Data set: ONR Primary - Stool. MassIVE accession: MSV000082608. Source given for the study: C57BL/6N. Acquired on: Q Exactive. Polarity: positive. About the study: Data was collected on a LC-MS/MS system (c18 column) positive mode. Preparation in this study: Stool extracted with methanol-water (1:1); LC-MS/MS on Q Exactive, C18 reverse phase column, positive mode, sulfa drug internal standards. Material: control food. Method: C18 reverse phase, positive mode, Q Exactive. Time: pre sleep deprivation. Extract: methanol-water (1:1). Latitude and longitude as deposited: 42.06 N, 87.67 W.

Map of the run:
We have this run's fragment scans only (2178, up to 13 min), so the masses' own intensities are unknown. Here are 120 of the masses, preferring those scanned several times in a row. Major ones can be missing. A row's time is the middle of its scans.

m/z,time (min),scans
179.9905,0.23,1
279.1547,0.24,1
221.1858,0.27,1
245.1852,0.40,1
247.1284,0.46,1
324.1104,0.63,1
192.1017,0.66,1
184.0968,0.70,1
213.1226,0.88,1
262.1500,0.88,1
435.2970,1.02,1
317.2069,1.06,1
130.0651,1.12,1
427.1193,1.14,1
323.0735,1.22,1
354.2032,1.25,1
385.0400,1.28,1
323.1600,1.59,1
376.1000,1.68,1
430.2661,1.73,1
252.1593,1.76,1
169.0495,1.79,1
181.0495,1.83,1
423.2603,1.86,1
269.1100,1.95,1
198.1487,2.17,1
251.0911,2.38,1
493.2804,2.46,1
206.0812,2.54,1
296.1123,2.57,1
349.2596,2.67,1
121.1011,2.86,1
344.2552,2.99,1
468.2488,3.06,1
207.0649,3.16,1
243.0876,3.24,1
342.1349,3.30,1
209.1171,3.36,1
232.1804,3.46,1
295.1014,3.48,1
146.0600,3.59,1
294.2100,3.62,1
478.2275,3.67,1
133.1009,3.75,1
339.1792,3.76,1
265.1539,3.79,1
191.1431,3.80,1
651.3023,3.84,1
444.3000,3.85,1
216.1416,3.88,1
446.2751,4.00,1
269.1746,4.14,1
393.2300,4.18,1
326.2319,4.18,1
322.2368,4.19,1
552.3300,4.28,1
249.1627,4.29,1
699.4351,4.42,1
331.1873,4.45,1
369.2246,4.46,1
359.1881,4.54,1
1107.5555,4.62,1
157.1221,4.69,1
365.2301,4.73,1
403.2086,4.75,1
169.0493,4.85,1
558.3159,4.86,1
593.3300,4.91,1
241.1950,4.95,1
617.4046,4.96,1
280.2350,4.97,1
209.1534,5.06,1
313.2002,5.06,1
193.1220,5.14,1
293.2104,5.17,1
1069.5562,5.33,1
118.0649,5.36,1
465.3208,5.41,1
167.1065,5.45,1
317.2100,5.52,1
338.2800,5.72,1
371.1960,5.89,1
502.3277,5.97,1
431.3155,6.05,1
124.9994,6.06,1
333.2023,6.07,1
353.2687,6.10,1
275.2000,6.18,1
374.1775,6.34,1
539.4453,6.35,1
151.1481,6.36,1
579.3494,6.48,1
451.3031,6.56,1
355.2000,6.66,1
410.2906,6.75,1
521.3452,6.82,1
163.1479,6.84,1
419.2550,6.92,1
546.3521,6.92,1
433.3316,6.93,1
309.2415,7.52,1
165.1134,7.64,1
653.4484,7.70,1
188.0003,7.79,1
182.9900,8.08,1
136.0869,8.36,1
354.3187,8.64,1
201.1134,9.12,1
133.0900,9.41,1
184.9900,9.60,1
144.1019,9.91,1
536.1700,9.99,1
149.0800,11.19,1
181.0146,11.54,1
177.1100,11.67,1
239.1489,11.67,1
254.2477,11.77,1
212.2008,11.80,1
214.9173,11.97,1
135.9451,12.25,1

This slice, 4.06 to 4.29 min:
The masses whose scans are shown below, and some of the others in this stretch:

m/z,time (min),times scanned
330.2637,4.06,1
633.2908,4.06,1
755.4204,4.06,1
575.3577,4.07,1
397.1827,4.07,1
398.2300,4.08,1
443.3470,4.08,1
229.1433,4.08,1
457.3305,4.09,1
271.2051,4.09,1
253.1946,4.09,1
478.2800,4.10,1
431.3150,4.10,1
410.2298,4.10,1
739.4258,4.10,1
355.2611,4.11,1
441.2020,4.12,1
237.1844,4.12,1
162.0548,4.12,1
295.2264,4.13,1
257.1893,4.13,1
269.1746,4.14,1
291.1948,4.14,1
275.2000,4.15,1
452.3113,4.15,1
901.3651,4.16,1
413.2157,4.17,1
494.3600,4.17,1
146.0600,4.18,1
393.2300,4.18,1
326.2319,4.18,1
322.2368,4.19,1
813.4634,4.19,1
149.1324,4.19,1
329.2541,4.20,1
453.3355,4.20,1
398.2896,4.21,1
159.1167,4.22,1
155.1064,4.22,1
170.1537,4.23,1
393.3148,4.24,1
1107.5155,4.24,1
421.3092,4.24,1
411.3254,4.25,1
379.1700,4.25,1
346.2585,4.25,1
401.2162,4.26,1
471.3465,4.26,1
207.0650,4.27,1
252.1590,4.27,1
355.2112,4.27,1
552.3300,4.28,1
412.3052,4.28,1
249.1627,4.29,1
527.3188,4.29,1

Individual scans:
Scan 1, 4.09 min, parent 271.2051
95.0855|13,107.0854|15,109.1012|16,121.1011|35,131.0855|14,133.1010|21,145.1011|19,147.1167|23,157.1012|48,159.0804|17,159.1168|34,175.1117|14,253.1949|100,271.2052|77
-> Ion formula C19H27O+; adduct and structure open. Likely class: Steroids and steroid derivatives.
Peak formulas, by exact mass: 271.2052 precursor; 253.1949 C19H25+ loss of H2O; 175.1117 C12H15O+ loss of C7H12; 159.1168 C12H15+; 159.0804 C11H11O+; 157.1012 C12H13+; 147.1167 C11H15+; 145.1011 C11H13+; 133.1010 C10H13+; 131.0855 C10H11+; 121.1011 C9H13+; 109.1012 C8H13+; 107.0854 C8H11+; 95.0855 C7H11+

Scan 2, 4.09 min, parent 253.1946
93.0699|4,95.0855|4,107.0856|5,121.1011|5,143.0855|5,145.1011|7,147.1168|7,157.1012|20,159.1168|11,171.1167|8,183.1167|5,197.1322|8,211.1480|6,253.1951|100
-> Ion formula C19H25+; adduct and structure open.
Peak formulas, by exact mass: 253.1951 precursor; 211.1480 C16H19+ loss of C3H6; 197.1322 C15H17+ loss of C4H8; 183.1167 C14H15+ loss of C5H10; 171.1167 C13H15+ loss of C6H10; 159.1168 C12H15+ loss of C7H10; 157.1012 C12H13+ loss of C7H12; 147.1168 C11H15+; 145.1011 C11H13+; 143.0855 C11H11+; 121.1011 C9H13+; 107.0856 C8H11+; 95.0855 C7H11+; 93.0699 C7H9+

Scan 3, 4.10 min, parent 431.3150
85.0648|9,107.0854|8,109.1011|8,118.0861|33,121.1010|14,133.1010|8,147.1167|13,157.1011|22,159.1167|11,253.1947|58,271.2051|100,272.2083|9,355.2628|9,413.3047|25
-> Likely formula C27H42O4 ([M+H]+, ion C27H43O4+).
Peak formulas, by exact mass: 413.3047 C27H41O3+ loss of H2O; 355.2628 C24H35O2+ loss of C3H8O2; 271.2051 C19H27O+; 253.1947 C19H25+; 159.1167 C12H15+; 157.1011 C12H13+; 147.1167 C11H15+; 133.1010 C10H13+; 121.1010 C9H13+; 109.1011 C8H13+; 107.0854 C8H11+; 85.0648 C5H9O+

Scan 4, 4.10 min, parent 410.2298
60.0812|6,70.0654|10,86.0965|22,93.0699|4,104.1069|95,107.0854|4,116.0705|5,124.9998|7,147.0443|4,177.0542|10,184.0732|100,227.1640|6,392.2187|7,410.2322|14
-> LPC 10:1, C18H36NO7P, [M+H]+; lysophosphatidylcholine by its class-specific fragments.
Peak formulas, by exact mass: 410.2322 precursor; 392.2187 C18H35NO6P+ loss of H2O; 227.1640 C13H23O3+; 184.0732 C5H15NO4P+; 177.0542 C10H9O3+; 124.9998 C2H6O4P+; 116.0705 C5H10NO2+; 104.1069 C5H14NO+; 93.0699 C7H9+; 86.0965 C5H12N+; 70.0654 C4H8N+; 60.0812 C3H10N+

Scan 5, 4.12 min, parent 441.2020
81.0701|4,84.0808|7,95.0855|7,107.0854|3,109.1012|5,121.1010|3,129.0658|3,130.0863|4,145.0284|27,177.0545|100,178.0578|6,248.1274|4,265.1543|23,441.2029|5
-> Likely formula C24H28N2O6 ([M+H]+, ion C24H29N2O6+). Likely class: Cinnamic acids and derivatives.
Peak formulas, by exact mass: 441.2029 precursor; 265.1543 C14H21N2O3+; 248.1274 C14H18NO3+; 177.0545 C10H9O3+; 145.0284 C9H5O2+; 130.0863 C6H12NO2+; 109.1012 C8H13+; 95.0855 C7H11+; 84.0808 C5H10N+

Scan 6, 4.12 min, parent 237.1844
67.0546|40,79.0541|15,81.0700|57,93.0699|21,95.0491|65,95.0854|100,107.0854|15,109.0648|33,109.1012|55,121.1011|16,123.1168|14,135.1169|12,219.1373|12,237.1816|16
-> Ion formula C15H25O2+; adduct and structure open.
Peak formulas, by exact mass: 135.1169 C10H15+; 123.1168 C9H15+; 121.1011 C9H13+; 109.1012 C8H13+; 109.0648 C7H9O+; 107.0854 C8H11+; 95.0854 C7H11+; 95.0491 C6H7O+; 93.0699 C7H9+; 81.0700 C6H9+; 79.0541 C6H7+; 67.0546 C5H7+

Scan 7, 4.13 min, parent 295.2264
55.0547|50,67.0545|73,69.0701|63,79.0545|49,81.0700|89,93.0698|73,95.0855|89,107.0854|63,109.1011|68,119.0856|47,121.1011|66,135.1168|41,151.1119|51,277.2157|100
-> Lipid FA 18:3;O (C18H30O3, [M+H]+), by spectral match. (fatty acid).
Peak formulas, by exact mass: 277.2157 C18H29O2+ loss of H2O; 151.1119 C10H15O+; 135.1168 C10H15+; 121.1011 C9H13+; 119.0856 C9H11+; 109.1011 C8H13+; 107.0854 C8H11+; 95.0855 C7H11+; 93.0698 C7H9+; 81.0700 C6H9+; 79.0545 C6H7+; 69.0701 C5H9+; 67.0545 C5H7+; 55.0547 C4H7+

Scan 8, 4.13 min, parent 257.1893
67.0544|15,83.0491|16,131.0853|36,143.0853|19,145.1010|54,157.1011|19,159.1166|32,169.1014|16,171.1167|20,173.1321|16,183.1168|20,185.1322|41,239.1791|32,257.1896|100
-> Ion formula C18H25O+; adduct and structure open.
Peak formulas, by exact mass: 257.1896 precursor; 239.1791 C18H23+ loss of H2O; 185.1322 C14H17+ loss of C4H8O; 183.1168 C14H15+ loss of C4H10O; 173.1321 C13H17+ loss of C5H8O; 171.1167 C13H15+ loss of C5H10O; 169.1014 C13H13+ loss of C5H12O; 159.1166 C12H15+ loss of C6H10O; 157.1011 C12H13+; 145.1010 C11H13+; 143.0853 C11H11+; 131.0853 C10H11+; 83.0491 C5H7O+; 67.0544 C5H7+

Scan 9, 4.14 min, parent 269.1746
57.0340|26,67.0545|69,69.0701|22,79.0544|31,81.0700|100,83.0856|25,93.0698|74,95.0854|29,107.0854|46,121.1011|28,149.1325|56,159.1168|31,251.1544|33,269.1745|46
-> Ion formula C15H25O4+; adduct and structure open.
Peak formulas, by exact mass: 269.1745 precursor; 159.1168 C12H15+; 149.1325 C11H17+; 121.1011 C9H13+; 107.0854 C8H11+; 95.0854 C7H11+; 93.0698 C7H9+; 83.0856 C6H11+; 81.0700 C6H9+; 79.0544 C6H7+; 69.0701 C5H9+; 67.0545 C5H7+; 57.0340 C3H5O+

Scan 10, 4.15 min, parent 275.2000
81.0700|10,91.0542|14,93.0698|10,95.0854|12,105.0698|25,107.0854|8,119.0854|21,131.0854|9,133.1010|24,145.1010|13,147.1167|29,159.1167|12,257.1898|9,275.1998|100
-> Ion formula C18H27O2+; adduct and structure open.
Peak formulas, by exact mass: 275.1998 precursor; 257.1898 C18H25O+ loss of H2O; 159.1167 C12H15+; 147.1167 C11H15+; 145.1010 C11H13+; 133.1010 C10H13+; 131.0854 C10H11+; 119.0854 C9H11+; 107.0854 C8H11+; 105.0698 C8H9+; 95.0854 C7H11+; 93.0698 C7H9+; 91.0542 C7H7+; 81.0700 C6H9+

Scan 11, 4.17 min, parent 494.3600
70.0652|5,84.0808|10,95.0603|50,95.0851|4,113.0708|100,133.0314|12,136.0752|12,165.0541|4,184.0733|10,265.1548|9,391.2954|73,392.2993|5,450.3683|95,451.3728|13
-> Small ions: 136.0752 C8H10NO+, 113.0708 C5H9N2O+, 95.0603 C5H7N2+, 84.0808 C5H10N+, 70.0652 C4H8N+.

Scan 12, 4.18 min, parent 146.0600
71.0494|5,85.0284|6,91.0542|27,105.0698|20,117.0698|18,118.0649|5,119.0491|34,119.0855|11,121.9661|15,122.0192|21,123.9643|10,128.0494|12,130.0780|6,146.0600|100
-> Ion formula C9H8NO+; adduct and structure open.

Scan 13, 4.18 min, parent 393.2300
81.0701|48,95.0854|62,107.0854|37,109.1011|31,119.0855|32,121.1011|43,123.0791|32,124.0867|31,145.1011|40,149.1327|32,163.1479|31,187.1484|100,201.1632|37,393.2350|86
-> Small ions: 163.1479 C12H19+, 149.1327 C11H17+, 145.1011 C11H13+, 124.0867 C6H10N3+, 121.1011 C9H13+, 119.0855 C9H11+, 109.1011 C8H13+, 107.0854 C8H11+, 95.0854 C7H11+, 81.0701 C6H9+. Ranked ion formulas (unconfirmed): C22H34ClN2O2+ 0.09.

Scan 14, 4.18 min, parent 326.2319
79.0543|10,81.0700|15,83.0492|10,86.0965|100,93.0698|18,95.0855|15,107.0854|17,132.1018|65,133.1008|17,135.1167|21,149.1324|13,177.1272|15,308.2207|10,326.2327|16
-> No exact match. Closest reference: JA-L-Ile, CCC=CCC1C(=O)CCC1CC(=O)NC(C(=O)O)C(C)CC ([M+H]+ 324.2169), shifted by +2.0157 (+H2). (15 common, 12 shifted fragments) Formula C18H31NO4, [M+H]+. The link is tentative.
Peak formulas, by exact mass: 326.2327 precursor; 308.2207 C18H30NO3+ loss of H2O; 177.1272 C12H17O+; 149.1324 C11H17+; 135.1167 C10H15+; 133.1008 C10H13+; 132.1018 C6H14NO2+; 107.0854 C8H11+; 95.0855 C7H11+; 93.0698 C7H9+; 86.0965 C5H12N+; 83.0492 C5H7O+; 81.0700 C6H9+; 79.0543 C6H7+

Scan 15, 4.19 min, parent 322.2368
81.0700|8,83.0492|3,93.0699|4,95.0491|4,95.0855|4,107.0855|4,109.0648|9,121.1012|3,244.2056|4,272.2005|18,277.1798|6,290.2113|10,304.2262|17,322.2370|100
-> Ion formula C19H32NO3+; adduct and structure open.
Peak formulas, by exact mass: 322.2370 precursor; 304.2262 C19H30NO2+ loss of H2O; 290.2113 C18H28NO2+ loss of CH4O; 277.1798 C17H25O3+ loss of C2H7N; 272.2005 C18H26NO+; 244.2056 C17H26N+ loss of C2H6O3; 121.1012 C9H13+; 109.0648 C7H9O+; 107.0855 C8H11+; 95.0855 C7H11+; 95.0491 C6H7O+; 93.0699 C7H9+; 83.0492 C5H7O+; 81.0700 C6H9+
Chance of each structure for C19H31NO3 [M+H]+: 13-O-methylviriditin, CCCCC(C=C(C)C=CC=CC(=O)N1CCCC1CO)OC 24%; none of these 76%

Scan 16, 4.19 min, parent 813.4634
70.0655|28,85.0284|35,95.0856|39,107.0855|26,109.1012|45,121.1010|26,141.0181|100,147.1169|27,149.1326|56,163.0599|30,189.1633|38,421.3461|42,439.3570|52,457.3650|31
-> Small ions: 163.0599 C6H11O5+, 149.1326 C11H17+, 147.1169 C11H15+, 141.0181 C6H5O4+, 121.1010 C9H13+, 109.1012 C8H13+, 107.0855 C8H11+, 95.0856 C7H11+, 85.0284 C4H5O2+, 70.0655 C4H8N+. Often a marker: 163.0599 (hexose oxonium), 70.0655 (proline immonium); isomers are possible.

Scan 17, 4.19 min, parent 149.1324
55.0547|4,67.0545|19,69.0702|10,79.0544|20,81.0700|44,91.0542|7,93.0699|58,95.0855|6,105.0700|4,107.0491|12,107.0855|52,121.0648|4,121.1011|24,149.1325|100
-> Ion formula C11H17+; adduct and structure open.
Peak formulas, by exact mass: 149.1325 precursor; 121.1011 C9H13+ loss of C2H4; 107.0855 C8H11+ loss of C3H6; 105.0700 C8H9+ loss of C3H8; 95.0855 C7H11+ loss of C4H6; 93.0699 C7H9+ loss of C4H8; 91.0542 C7H7+ loss of C4H10; 81.0700 C6H9+ loss of C5H8; 79.0544 C6H7+ loss of C5H10; 69.0702 C5H9+ loss of C6H8; 67.0545 C5H7+ loss of C6H10; 55.0547 C4H7+ loss of C7H10

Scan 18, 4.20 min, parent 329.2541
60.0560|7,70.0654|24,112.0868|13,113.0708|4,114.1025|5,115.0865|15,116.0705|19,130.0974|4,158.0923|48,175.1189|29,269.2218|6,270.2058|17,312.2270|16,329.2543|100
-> C16H32N4O3, seen as [M+H]+. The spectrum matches C10:0 N-Acyl Arginine, CCCCCCCCCC(=O)NC(CCCN=C(N)N)C(=O)O (MSI level 2). Regioisomers cannot be ruled out by MS2.
Peak formulas, by exact mass: 329.2543 precursor; 312.2270 C16H30N3O3+ loss of NH3; 270.2058 C15H28NO3+ (piece *CCCC(NC(=O)CCCCCCCCC)C(=O)O); 269.2218 C15H29N2O2+ loss of CH4N2O; 175.1189 C6H15N4O2+ (piece *NC(CCCN=C(N)N)C(=O)O); 158.0923 C6H12N3O2+ (piece *C(CCCN=C(N)N)C(=O)O); 130.0974 C5H12N3O+; 116.0705 C5H10NO2+; 115.0865 C5H11N2O+; 114.1025 C5H12N3+; 113.0708 C5H9N2O+; 112.0868 C5H10N3+; 70.0654 C4H8N+

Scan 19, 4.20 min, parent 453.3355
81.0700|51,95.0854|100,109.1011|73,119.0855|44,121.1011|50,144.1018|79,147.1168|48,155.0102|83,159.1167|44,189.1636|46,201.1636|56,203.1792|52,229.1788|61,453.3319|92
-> Small ions: 159.1167 C12H15+, 147.1168 C11H15+, 144.1018 C7H14NO2+, 121.1011 C9H13+, 119.0855 C9H11+, 109.1011 C8H13+, 95.0854 C7H11+, 81.0700 C6H9+.

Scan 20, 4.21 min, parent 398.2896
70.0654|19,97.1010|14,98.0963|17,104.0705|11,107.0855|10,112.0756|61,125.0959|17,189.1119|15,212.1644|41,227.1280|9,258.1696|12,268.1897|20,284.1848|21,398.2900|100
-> Likely formula C22H39NO5 ([M+H]+, ion C22H40NO5+).
Peak formulas, by exact mass: 398.2900 precursor; 284.1848 C15H26NO4+; 268.1897 C15H26NO3+; 258.1696 C13H24NO4+; 227.1280 C12H19O4+; 212.1644 C12H22NO2+; 189.1119 C9H17O4+; 125.0959 C8H13O+; 112.0756 C6H10NO+; 107.0855 C8H11+; 104.0705 C4H10NO2+; 98.0963 C6H12N+; 97.1010 C7H13+; 70.0654 C4H8N+

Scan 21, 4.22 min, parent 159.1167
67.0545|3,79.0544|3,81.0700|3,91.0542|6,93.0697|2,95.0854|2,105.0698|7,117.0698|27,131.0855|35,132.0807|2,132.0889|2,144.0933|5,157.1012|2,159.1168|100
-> Ion formula C12H15+; adduct and structure open.
Peak formulas, by exact mass: 159.1168 precursor; 144.0933 C11H12+•; 131.0855 C10H11+ loss of C2H4; 117.0698 C9H9+ loss of C3H6; 105.0698 C8H9+ loss of C4H6; 95.0854 C7H11+ loss of C5H4; 93.0697 C7H9+ loss of C5H6; 91.0542 C7H7+ loss of C5H8; 81.0700 C6H9+ loss of C6H6; 79.0544 C6H7+ loss of C6H8; 67.0545 C5H7+ loss of C7H8

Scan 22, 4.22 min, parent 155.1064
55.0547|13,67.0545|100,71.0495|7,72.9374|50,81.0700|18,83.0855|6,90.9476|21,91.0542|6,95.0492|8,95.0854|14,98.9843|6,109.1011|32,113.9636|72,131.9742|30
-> Likely formula C9H14O2 ([M+H]+, ion C9H15O2+).
Peak formulas, by exact mass: 109.1011 C8H13+ loss of CH2O2; 95.0854 C7H11+ loss of C2H4O2; 95.0492 C6H7O+ loss of C3H8O; 91.0542 C7H7+; 83.0855 C6H11+ loss of C3H4O2; 81.0700 C6H9+ loss of C3H6O2; 71.0495 C4H7O+ loss of C5H8O; 67.0545 C5H7+ loss of C4H8O2; 55.0547 C4H7+

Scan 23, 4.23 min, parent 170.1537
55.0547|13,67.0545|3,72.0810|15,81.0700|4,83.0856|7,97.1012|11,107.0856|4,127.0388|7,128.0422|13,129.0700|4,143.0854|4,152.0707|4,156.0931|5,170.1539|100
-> Ion formula C10H20NO+; adduct and structure open.
Peak formulas, by exact mass: 170.1539 precursor; 107.0856 C8H11+; 97.1012 C7H13+ loss of C3H7NO; 83.0856 C6H11+ loss of C4H9NO; 81.0700 C6H9+ loss of C4H11NO; 72.0810 C4H10N+ loss of C6H10O; 67.0545 C5H7+; 55.0547 C4H7+

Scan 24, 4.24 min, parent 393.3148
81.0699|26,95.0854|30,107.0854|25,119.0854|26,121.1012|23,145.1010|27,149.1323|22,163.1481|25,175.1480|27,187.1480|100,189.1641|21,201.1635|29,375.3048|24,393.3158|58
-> Ion formula C28H41O+; adduct and structure open.
Peak formulas, by exact mass: 393.3158 precursor; 375.3048 C28H39+ loss of H2O; 201.1635 C15H21+; 189.1641 C14H21+; 187.1480 C14H19+; 175.1480 C13H19+; 163.1481 C12H19+; 149.1323 C11H17+; 145.1010 C11H13+; 121.1012 C9H13+; 119.0854 C9H11+; 107.0854 C8H11+; 95.0854 C7H11+; 81.0699 C6H9+

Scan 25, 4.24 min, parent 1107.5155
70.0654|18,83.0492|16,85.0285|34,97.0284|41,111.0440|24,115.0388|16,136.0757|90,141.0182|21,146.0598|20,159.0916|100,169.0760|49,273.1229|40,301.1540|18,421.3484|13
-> Best ion formula, uncertain: C56H71N10O14+. A better scan would help confirm this.
Peak formulas, by exact mass: 421.3484 C19H45N6O4+; 301.1540 C17H21N2O3+; 273.1229 C15H17N2O3+; 169.0760 C11H9N2+; 159.0916 C10H11N2+; 146.0598 C9H8NO+; 141.0182 C6H5O4+; 136.0757 C8H10NO+; 115.0388 C5H7O3+; 111.0440 C6H7O2+; 97.0284 C5H5O2+; 85.0285 C4H5O2+; 83.0492 C5H7O+; 70.0654 C4H8N+

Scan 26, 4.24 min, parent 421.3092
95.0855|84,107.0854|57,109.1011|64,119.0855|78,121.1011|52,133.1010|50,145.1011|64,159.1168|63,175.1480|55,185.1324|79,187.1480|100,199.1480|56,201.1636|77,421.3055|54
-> Small ions: 159.1168 C12H15+, 145.1011 C11H13+, 133.1010 C10H13+, 121.1011 C9H13+, 119.0855 C9H11+, 109.1011 C8H13+, 107.0854 C8H11+, 95.0855 C7H11+.

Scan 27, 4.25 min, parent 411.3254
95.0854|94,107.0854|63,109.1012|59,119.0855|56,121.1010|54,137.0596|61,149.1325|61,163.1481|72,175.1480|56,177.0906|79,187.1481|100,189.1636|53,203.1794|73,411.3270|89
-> Small ions: 163.1481 C12H19+, 149.1325 C11H17+, 121.1010 C9H13+, 119.0855 C9H11+, 109.1012 C8H13+, 107.0854 C8H11+, 95.0854 C7H11+.

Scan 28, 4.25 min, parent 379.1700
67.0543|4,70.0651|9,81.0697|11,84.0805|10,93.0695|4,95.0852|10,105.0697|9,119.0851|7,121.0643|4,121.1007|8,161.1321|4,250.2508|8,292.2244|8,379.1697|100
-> Small ions: 161.1321 C12H17+, 121.1007 C9H13+, 121.0643 C8H9O+, 119.0851 C9H11+, 105.0697 C8H9+, 95.0852 C7H11+, 93.0695 C7H9+, 84.0805 C5H10N+, 81.0697 C6H9+, 70.0651 C4H8N+, 67.0543 C5H7+. Often a marker: 84.0805 (lysine or pipecolate immonium), 70.0651 (proline immonium); isomers are possible. Ranked ion formulas (unconfirmed): C15H27N2O9+ 0.22.

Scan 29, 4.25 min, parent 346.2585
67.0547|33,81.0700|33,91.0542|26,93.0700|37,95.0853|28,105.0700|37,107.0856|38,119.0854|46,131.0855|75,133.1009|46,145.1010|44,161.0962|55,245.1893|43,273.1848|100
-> Likely formula C18H32O5 ([M+NH4]+, ion C18H36NO5+).
Peak formulas, by exact mass: 245.1893 C17H25O+; 161.0962 C11H13O+; 145.1010 C11H13+; 133.1009 C10H13+; 131.0855 C10H11+; 119.0854 C9H11+; 107.0856 C8H11+; 105.0700 C8H9+; 95.0853 C7H11+; 93.0700 C7H9+; 91.0542 C7H7+; 81.0700 C6H9+; 67.0547 C5H7+

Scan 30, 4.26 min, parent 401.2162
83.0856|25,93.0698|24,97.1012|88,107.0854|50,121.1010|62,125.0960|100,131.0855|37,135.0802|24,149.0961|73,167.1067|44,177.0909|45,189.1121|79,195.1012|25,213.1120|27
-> Likely formula C20H32O8 ([M+H]+, ion C20H33O8+).
Peak formulas, by exact mass: 213.1120 C11H17O4+; 195.1012 C11H15O3+; 189.1121 C9H17O4+; 177.0909 C11H13O2+; 167.1067 C10H15O2+; 149.0961 C10H13O+; 135.0802 C9H11O+; 131.0855 C10H11+; 125.0960 C8H13O+; 121.1010 C9H13+; 107.0854 C8H11+; 97.1012 C7H13+; 93.0698 C7H9+; 83.0856 C6H11+

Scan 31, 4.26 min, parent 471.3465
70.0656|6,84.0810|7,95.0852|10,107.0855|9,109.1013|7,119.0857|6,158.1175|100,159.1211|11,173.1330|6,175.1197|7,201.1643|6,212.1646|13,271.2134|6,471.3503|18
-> Ion formula C30H47O4+; adduct and structure open. Some main peaks are unassigned, so the spectrum may be mixed.

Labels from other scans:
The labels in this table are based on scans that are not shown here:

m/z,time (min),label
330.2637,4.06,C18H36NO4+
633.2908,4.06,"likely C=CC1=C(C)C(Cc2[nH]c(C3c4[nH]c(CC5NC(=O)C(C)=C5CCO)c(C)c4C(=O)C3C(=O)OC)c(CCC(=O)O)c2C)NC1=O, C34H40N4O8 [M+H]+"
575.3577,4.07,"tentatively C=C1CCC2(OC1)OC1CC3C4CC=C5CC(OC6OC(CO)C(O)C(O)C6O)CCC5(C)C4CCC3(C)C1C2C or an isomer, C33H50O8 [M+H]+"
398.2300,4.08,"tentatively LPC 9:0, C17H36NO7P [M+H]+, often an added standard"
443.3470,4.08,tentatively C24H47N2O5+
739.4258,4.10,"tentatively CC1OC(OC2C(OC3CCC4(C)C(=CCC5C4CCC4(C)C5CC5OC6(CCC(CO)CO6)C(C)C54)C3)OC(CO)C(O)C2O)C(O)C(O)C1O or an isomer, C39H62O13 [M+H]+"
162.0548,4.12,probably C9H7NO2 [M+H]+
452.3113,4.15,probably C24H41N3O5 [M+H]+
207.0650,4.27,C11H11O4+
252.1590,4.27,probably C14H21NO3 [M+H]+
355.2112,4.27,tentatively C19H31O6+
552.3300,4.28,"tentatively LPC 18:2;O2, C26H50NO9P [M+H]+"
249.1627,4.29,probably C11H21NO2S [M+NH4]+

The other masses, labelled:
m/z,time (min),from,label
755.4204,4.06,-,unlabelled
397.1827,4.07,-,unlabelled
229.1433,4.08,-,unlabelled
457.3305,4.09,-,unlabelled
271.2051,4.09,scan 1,C19H27O+
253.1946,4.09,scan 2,C19H25+
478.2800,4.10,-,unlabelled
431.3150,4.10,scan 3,probably C27H42O4 [M+H]+
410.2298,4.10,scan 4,"LPC 10:1, C18H36NO7P [M+H]+"
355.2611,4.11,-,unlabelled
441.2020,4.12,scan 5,probably C24H28N2O6 [M+H]+
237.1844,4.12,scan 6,C15H25O2+
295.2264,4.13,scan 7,"putatively FA 18:3;O, C18H30O3 [M+H]+"
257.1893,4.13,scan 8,C18H25O+
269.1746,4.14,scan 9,C15H25O4+
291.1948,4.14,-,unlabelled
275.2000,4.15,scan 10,C18H27O2+
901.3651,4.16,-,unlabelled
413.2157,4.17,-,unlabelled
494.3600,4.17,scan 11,unlabelled
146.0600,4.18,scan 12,probably C9H8NO+
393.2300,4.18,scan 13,unlabelled
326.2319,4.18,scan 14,probably C18H31NO4 [M+H]+
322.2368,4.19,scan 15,C19H32NO3+
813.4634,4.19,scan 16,unlabelled
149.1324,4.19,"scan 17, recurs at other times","C11H17+ (perhaps background, or a peak's tail)"
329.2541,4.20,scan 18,"putatively C10:0 N-Acyl Arginine, C16H32N4O3 [M+H]+"
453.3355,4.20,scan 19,unlabelled
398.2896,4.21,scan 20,probably C22H39NO5 [M+H]+
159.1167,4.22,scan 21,C12H15+
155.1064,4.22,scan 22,probably C9H14O2 [M+H]+
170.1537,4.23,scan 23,C10H20NO+
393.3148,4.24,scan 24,C28H41O+
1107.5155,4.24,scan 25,tentatively C56H71N10O14+
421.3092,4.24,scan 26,unlabelled
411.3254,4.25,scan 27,unlabelled
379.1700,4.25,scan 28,unlabelled
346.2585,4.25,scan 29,probably C18H32O5 [M+NH4]+
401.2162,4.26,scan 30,probably C20H32O8 [M+H]+
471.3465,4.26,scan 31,probably C30H47O4+ (the spectrum may be mixed)
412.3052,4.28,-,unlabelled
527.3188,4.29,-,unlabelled